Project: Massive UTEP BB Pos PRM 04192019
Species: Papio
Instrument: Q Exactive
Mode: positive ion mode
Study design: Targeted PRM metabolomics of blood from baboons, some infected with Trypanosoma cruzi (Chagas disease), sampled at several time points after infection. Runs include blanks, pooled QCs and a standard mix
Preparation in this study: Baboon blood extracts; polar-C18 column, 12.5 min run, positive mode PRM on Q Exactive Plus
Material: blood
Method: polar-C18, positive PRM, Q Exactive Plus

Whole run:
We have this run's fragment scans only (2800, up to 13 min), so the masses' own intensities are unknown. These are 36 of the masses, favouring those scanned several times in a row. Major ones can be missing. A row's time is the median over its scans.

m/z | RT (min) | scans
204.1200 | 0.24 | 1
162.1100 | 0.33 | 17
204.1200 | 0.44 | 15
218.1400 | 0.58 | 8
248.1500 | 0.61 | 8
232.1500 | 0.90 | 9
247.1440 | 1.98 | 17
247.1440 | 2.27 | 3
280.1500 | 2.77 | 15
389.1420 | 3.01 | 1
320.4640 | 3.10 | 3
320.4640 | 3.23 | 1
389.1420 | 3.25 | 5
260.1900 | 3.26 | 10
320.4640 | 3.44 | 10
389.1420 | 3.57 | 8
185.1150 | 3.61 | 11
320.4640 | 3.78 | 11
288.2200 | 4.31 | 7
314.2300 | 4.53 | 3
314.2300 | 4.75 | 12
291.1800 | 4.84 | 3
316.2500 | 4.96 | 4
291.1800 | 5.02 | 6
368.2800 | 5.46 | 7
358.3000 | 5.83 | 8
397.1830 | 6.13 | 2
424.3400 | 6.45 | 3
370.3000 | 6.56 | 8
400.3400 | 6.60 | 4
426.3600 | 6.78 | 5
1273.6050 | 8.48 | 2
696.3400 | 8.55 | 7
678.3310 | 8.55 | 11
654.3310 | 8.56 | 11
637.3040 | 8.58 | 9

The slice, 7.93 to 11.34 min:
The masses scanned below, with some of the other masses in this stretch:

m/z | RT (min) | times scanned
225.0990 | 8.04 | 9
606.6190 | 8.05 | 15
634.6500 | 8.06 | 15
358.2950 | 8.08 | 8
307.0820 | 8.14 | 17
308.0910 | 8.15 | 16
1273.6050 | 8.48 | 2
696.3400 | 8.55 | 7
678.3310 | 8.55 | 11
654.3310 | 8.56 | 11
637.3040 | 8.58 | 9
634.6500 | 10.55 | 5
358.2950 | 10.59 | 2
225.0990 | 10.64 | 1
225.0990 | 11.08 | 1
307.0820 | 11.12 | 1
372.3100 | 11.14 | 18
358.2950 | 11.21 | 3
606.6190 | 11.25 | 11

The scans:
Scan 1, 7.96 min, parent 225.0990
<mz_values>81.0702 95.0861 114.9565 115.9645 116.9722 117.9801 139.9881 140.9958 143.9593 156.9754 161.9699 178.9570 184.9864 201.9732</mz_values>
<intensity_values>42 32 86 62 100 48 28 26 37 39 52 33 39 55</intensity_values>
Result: Likely inorganic or metal-containing ion. A better scan would help confirm this.

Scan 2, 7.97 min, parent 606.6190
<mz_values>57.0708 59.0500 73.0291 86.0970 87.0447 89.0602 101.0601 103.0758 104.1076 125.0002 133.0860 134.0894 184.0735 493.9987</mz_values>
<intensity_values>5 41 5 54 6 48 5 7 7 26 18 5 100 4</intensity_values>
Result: Small ions: 104.1076 C5H14NO+, 89.0602 C4H9O2+, 87.0447 C4H7O2+, 86.0970 C5H12N+, 59.0500 C3H7O+. No confident formula. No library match.

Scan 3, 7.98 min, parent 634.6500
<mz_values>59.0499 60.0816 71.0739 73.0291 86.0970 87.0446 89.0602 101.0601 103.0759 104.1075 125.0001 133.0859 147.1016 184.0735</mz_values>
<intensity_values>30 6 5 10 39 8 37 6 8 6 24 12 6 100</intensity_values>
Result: Small ions: 104.1075 C5H14NO+, 89.0602 C4H9O2+, 87.0446 C4H7O2+, 86.0970 C5H12N+, 73.0291 C3H5O2+, 60.0816 C3H10N+, 59.0499 C3H7O+. No confident formula. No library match.

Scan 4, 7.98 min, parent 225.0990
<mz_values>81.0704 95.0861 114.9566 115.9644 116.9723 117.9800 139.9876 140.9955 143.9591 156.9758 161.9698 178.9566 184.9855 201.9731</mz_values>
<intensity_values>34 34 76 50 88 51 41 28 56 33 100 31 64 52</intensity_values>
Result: Likely inorganic or metal-containing ion. A better scan would help confirm this.

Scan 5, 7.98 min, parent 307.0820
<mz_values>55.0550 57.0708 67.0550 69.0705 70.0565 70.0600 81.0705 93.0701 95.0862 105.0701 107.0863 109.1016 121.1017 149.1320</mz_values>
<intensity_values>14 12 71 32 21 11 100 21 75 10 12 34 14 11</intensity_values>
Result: Tentative formulas, best first: C15H15O7+ 0.71. Under C15H15O7+: fragments: 107.0863 C8H11+, 105.0701 C8H9+, 95.0862 C7H11+, 93.0701 C7H9+, 81.0705 C6H9+, 69.0705 C5H9+, 67.0550 C5H7+, 57.0708 C4H9+, 55.0550 C4H7+. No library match.

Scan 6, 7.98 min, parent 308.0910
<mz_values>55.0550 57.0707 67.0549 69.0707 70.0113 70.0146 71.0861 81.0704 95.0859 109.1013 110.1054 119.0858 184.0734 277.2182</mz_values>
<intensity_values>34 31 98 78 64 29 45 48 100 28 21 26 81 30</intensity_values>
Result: Small ions: 119.0858 C9H11+, 109.1013 C8H13+, 95.0859 C7H11+, 81.0704 C6H9+, 71.0861 C5H11+, 69.0707 C5H9+, 67.0549 C5H7+, 57.0707 C4H9+, 55.0550 C4H7+. No confident formula. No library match. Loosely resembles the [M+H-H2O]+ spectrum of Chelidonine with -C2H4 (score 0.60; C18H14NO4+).

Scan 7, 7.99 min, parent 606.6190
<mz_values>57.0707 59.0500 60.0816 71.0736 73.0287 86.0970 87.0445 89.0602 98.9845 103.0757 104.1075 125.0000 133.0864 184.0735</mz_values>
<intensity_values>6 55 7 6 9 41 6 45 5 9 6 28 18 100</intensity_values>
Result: Small ions: 104.1075 C5H14NO+, 89.0602 C4H9O2+, 87.0445 C4H7O2+, 86.0970 C5H12N+, 73.0287 C3H5O2+, 60.0816 C3H10N+, 59.0500 C3H7O+, 57.0707 C4H9+. No confident formula. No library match.

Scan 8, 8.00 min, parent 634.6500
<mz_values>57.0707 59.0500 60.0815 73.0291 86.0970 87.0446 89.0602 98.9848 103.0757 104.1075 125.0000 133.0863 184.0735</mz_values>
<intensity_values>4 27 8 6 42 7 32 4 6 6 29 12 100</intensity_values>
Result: Small ions: 104.1075 C5H14NO+, 89.0602 C4H9O2+, 87.0446 C4H7O2+, 86.0970 C5H12N+, 73.0291 C3H5O2+, 60.0815 C3H10N+, 59.0500 C3H7O+. No confident formula. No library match.

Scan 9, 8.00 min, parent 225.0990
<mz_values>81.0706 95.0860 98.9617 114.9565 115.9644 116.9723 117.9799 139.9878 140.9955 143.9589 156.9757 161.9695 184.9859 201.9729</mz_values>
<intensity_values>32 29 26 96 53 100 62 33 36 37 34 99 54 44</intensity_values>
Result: Likely inorganic or metal-containing ion. A better scan would help confirm this.

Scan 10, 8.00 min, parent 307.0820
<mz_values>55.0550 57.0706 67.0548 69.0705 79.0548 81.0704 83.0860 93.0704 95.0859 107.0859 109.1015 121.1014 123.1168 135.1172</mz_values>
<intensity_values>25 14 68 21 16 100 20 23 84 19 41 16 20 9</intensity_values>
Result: Ion formula probably C16H11N4O3+. This spectrum alone may not be enough to confirm it.

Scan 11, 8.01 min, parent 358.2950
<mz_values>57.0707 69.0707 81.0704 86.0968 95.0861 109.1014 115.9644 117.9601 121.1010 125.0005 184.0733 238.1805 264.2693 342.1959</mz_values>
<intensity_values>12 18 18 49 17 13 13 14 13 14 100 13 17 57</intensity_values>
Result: Small ions: 109.1014 C8H13+, 95.0861 C7H11+, 86.0968 C5H12N+, 81.0704 C6H9+, 69.0707 C5H9+, 57.0707 C4H9+. No confident formula. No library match.

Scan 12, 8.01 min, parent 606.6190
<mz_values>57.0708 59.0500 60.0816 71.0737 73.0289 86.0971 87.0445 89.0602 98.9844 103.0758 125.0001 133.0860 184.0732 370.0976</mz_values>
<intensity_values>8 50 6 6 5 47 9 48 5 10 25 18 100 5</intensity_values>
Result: Small ions: 89.0602 C4H9O2+, 87.0445 C4H7O2+, 86.0971 C5H12N+, 73.0289 C3H5O2+, 60.0816 C3H10N+, 59.0500 C3H7O+, 57.0708 C4H9+. No confident formula. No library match.

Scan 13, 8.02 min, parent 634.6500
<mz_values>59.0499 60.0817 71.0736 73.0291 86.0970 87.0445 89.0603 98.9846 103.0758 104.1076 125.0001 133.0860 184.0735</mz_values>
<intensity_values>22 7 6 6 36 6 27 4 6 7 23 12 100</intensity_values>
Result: Small ions: 104.1076 C5H14NO+, 89.0603 C4H9O2+, 87.0445 C4H7O2+, 86.0970 C5H12N+, 73.0291 C3H5O2+, 60.0817 C3H10N+, 59.0499 C3H7O+. No confident formula. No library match.

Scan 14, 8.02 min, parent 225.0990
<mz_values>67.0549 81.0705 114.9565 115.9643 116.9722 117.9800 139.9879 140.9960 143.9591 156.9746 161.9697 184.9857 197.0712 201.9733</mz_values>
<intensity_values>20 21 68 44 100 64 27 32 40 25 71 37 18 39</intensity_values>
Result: Likely inorganic or metal-containing ion. A better scan would help confirm this.

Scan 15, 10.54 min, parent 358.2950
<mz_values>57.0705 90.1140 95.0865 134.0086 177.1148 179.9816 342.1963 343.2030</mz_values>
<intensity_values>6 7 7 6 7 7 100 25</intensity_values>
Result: Small ions: 95.0865 C7H11+, 57.0705 C4H9+. No confident formula. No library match.

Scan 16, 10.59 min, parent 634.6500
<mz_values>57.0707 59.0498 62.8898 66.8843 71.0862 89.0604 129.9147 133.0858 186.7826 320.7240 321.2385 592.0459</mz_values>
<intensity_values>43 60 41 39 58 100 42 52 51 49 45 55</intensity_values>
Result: Ion formula probably C42H84NO2+.

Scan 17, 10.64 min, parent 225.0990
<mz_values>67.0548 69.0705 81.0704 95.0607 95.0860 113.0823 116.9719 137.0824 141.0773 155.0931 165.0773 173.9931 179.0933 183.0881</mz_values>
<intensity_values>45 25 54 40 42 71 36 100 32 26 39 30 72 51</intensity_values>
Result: Likely formula C9H12N4O3 ([M+H]+, ion C9H13N4O3+). A better scan would help confirm this.
Annotated peaks:
- 183.0881 C7H11N4O2+ loss of C2H2O
- 179.0933 C8H11N4O+ loss of CH2O2
- 165.0773 C7H9N4O+ loss of C2H4O2
- 155.0931 C6H11N4O+ loss of C3H2O2
- 141.0773 C5H9N4O+ loss of C4H4O2
- 137.0824 C6H9N4+ loss of C3H4O3
- 113.0823 C4H9N4+
- 95.0860 C7H11+
- 95.0607 C5H7N2+
- 81.0704 C6H9+
- 69.0705 C5H9+
- 67.0548 C5H7+

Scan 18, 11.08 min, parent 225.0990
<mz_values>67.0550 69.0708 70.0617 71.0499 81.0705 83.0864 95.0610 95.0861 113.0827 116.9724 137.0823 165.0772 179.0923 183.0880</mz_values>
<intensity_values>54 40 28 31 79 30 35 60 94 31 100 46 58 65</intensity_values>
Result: Likely formula C9H12N4O3 ([M+H]+, ion C9H13N4O3+). A better scan would help confirm this.
Annotated peaks:
- 183.0880 C7H11N4O2+ loss of C2H2O
- 179.0923 C8H11N4O+ loss of CH2O2
- 165.0772 C7H9N4O+ loss of C2H4O2
- 137.0823 C6H9N4+ loss of C3H4O3
- 113.0827 C4H9N4+
- 95.0861 C7H11+
- 95.0610 C5H7N2+
- 83.0864 C6H11+
- 81.0705 C6H9+
- 71.0499 C4H7O+
- 69.0708 C5H9+
- 67.0550 C5H7+

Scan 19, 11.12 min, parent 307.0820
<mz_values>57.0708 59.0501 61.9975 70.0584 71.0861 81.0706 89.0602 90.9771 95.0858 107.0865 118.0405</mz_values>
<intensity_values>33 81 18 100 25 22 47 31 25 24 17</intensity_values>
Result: Small ions: 107.0865 C8H11+, 95.0858 C7H11+, 89.0602 C4H9O2+, 81.0706 C6H9+, 71.0861 C5H11+, 59.0501 C3H7O+, 57.0708 C4H9+. No confident formula. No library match.

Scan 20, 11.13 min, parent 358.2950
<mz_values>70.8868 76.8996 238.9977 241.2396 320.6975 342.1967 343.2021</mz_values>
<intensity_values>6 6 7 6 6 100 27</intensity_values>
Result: Ion formula probably C20H40NO4+. Another ion of the same compound would help confirm this.

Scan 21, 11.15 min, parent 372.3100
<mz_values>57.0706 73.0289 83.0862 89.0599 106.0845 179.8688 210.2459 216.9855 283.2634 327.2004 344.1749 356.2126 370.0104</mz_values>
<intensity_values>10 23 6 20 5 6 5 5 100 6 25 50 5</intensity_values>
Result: Ion formula probably C21H42NO4+. This spectrum alone may not be enough to confirm it.
Annotated peaks:
- 283.2634 C18H35O2+ loss of C3H7NO2
- 83.0862 C6H11+
- 73.0289 C3H5O2+
- 57.0706 C4H9+

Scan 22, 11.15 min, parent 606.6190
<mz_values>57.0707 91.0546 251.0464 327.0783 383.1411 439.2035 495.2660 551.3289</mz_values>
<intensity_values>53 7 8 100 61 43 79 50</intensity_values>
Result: Small ions: 91.0546 C7H7+, 57.0707 C4H9+. No confident formula. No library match.

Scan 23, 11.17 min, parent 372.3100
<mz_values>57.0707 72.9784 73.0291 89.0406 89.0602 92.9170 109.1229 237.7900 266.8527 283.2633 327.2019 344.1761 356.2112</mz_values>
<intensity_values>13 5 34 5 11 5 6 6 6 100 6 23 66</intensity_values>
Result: Ion formula probably C21H42NO4+. This spectrum alone may not be enough to confirm it.
Annotated peaks:
- 283.2633 C18H35O2+ loss of C3H7NO2
- 73.0291 C3H5O2+
- 57.0707 C4H9+

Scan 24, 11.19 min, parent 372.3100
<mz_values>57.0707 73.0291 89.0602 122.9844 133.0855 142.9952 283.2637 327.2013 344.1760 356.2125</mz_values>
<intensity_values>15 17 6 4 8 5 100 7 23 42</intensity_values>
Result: Ion formula probably C21H42NO4+. This spectrum alone may not be enough to confirm it.
Annotated peaks:
- 283.2637 C18H35O2+ loss of C3H7NO2
- 73.0291 C3H5O2+
- 57.0707 C4H9+

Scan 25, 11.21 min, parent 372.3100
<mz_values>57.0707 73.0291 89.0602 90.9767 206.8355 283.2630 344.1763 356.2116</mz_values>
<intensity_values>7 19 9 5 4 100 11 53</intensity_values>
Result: Ion formula probably C21H42NO4+. This spectrum alone may not be enough to confirm it.
Annotated peaks:
- 283.2630 C18H35O2+ loss of C3H7NO2
- 73.0291 C3H5O2+
- 57.0707 C4H9+

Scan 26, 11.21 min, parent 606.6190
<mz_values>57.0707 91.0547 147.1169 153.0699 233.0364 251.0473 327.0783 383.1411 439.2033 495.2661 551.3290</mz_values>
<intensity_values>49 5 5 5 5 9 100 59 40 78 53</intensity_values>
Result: Small ions: 91.0547 C7H7+, 57.0707 C4H9+. No confident formula. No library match.

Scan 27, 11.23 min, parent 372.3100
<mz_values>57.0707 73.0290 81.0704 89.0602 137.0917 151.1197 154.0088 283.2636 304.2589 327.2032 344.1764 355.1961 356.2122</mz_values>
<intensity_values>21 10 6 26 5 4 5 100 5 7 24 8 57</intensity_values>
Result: Ion formula probably C21H42NO4+. This spectrum alone may not be enough to confirm it.
Annotated peaks:
- 283.2636 C18H35O2+ loss of C3H7NO2
- 81.0704 C6H9+
- 73.0290 C3H5O2+
- 57.0707 C4H9+

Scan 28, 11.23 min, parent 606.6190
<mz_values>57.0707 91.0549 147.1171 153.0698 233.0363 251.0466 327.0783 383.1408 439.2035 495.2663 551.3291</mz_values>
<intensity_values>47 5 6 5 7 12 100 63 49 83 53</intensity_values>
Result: Small ions: 147.1171 C11H15+, 91.0549 C7H7+, 57.0707 C4H9+. No confident formula. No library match.

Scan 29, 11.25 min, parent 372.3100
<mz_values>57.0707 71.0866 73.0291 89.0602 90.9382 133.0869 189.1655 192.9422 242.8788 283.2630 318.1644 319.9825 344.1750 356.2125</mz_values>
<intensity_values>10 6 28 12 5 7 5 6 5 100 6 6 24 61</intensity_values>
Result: Ion formula probably C21H42NO4+. This spectrum alone may not be enough to confirm it.
Annotated peaks:
- 283.2630 C18H35O2+ loss of C3H7NO2
- 189.1655 C14H21+
- 73.0291 C3H5O2+
- 71.0866 C5H11+
- 57.0707 C4H9+

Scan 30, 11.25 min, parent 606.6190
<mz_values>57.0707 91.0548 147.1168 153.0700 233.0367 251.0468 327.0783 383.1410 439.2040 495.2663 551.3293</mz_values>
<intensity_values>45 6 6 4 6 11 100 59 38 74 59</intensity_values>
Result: Small ions: 91.0548 C7H7+, 57.0707 C4H9+. No confident formula. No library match.

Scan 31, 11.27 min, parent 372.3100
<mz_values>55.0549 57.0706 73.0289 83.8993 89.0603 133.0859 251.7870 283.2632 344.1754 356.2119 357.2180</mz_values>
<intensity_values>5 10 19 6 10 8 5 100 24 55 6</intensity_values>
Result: Ion formula probably C21H42NO4+. This spectrum alone may not be enough to confirm it.
Annotated peaks:
- 283.2632 C18H35O2+ loss of C3H7NO2
- 73.0289 C3H5O2+
- 57.0706 C4H9+
- 55.0549 C4H7+

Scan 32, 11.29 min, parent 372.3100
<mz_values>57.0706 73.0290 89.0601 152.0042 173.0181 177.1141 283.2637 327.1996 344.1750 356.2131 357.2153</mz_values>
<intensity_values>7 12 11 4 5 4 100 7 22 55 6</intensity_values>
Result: Ion formula probably C21H42NO4+. This spectrum alone may not be enough to confirm it.
Annotated peaks:
- 283.2637 C18H35O2+ loss of C3H7NO2
- 73.0290 C3H5O2+
- 57.0706 C4H9+

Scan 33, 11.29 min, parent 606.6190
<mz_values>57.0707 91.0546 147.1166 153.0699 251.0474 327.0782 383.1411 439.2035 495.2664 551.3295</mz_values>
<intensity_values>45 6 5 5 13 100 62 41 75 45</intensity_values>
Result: Small ions: 91.0546 C7H7+, 57.0707 C4H9+. No confident formula. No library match.

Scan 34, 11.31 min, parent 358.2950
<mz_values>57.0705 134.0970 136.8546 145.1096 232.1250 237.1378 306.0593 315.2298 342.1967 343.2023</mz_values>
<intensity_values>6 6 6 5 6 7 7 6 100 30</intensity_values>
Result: Small ions: 134.0970 C9H12N+, 57.0705 C4H9+. No confident formula. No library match.

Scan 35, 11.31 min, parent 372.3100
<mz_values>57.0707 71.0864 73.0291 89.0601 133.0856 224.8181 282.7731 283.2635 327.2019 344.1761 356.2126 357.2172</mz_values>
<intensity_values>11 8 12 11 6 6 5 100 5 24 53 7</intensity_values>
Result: Ion formula probably C21H42NO4+. This spectrum alone may not be enough to confirm it.
Annotated peaks:
- 283.2635 C18H35O2+ loss of C3H7NO2
- 73.0291 C3H5O2+
- 71.0864 C5H11+
- 57.0707 C4H9+

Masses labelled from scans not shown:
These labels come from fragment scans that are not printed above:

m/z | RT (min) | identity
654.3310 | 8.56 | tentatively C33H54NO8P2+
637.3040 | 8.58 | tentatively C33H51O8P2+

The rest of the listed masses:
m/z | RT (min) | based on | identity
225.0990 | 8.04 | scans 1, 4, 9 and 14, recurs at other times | probably an inorganic or metal-containing ion (perhaps background, or a peak's tail)
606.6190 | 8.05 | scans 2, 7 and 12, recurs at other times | unknown (perhaps background, or a peak's tail)
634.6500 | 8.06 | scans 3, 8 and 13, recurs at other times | unknown (perhaps background, or a peak's tail)
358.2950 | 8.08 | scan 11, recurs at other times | unknown (perhaps background, or a peak's tail)
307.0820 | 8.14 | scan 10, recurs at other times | tentatively C16H11N4O3+ (perhaps background, or a peak's tail)
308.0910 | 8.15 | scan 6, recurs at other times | unknown (perhaps background, or a peak's tail)
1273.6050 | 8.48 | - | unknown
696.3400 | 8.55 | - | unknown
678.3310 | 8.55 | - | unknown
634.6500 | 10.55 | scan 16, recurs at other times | tentatively C42H84NO2+ (perhaps background, or a peak's tail)
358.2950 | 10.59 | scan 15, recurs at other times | unknown (perhaps background, or a peak's tail)
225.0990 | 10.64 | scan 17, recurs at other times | probably C9H12N4O3 [M+H]+ (perhaps background, or a peak's tail)
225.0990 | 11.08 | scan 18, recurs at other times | probably C9H12N4O3 [M+H]+ (perhaps background, or a peak's tail)
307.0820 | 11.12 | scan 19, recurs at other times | unknown (perhaps background, or a peak's tail)
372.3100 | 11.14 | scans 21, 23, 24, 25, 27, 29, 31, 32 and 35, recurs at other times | tentatively C21H42NO4+ (perhaps background, or a peak's tail)
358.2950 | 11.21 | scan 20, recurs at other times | tentatively C20H40NO4+ (perhaps background, or a peak's tail)
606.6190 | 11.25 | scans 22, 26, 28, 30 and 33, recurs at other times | unknown (perhaps background, or a peak's tail)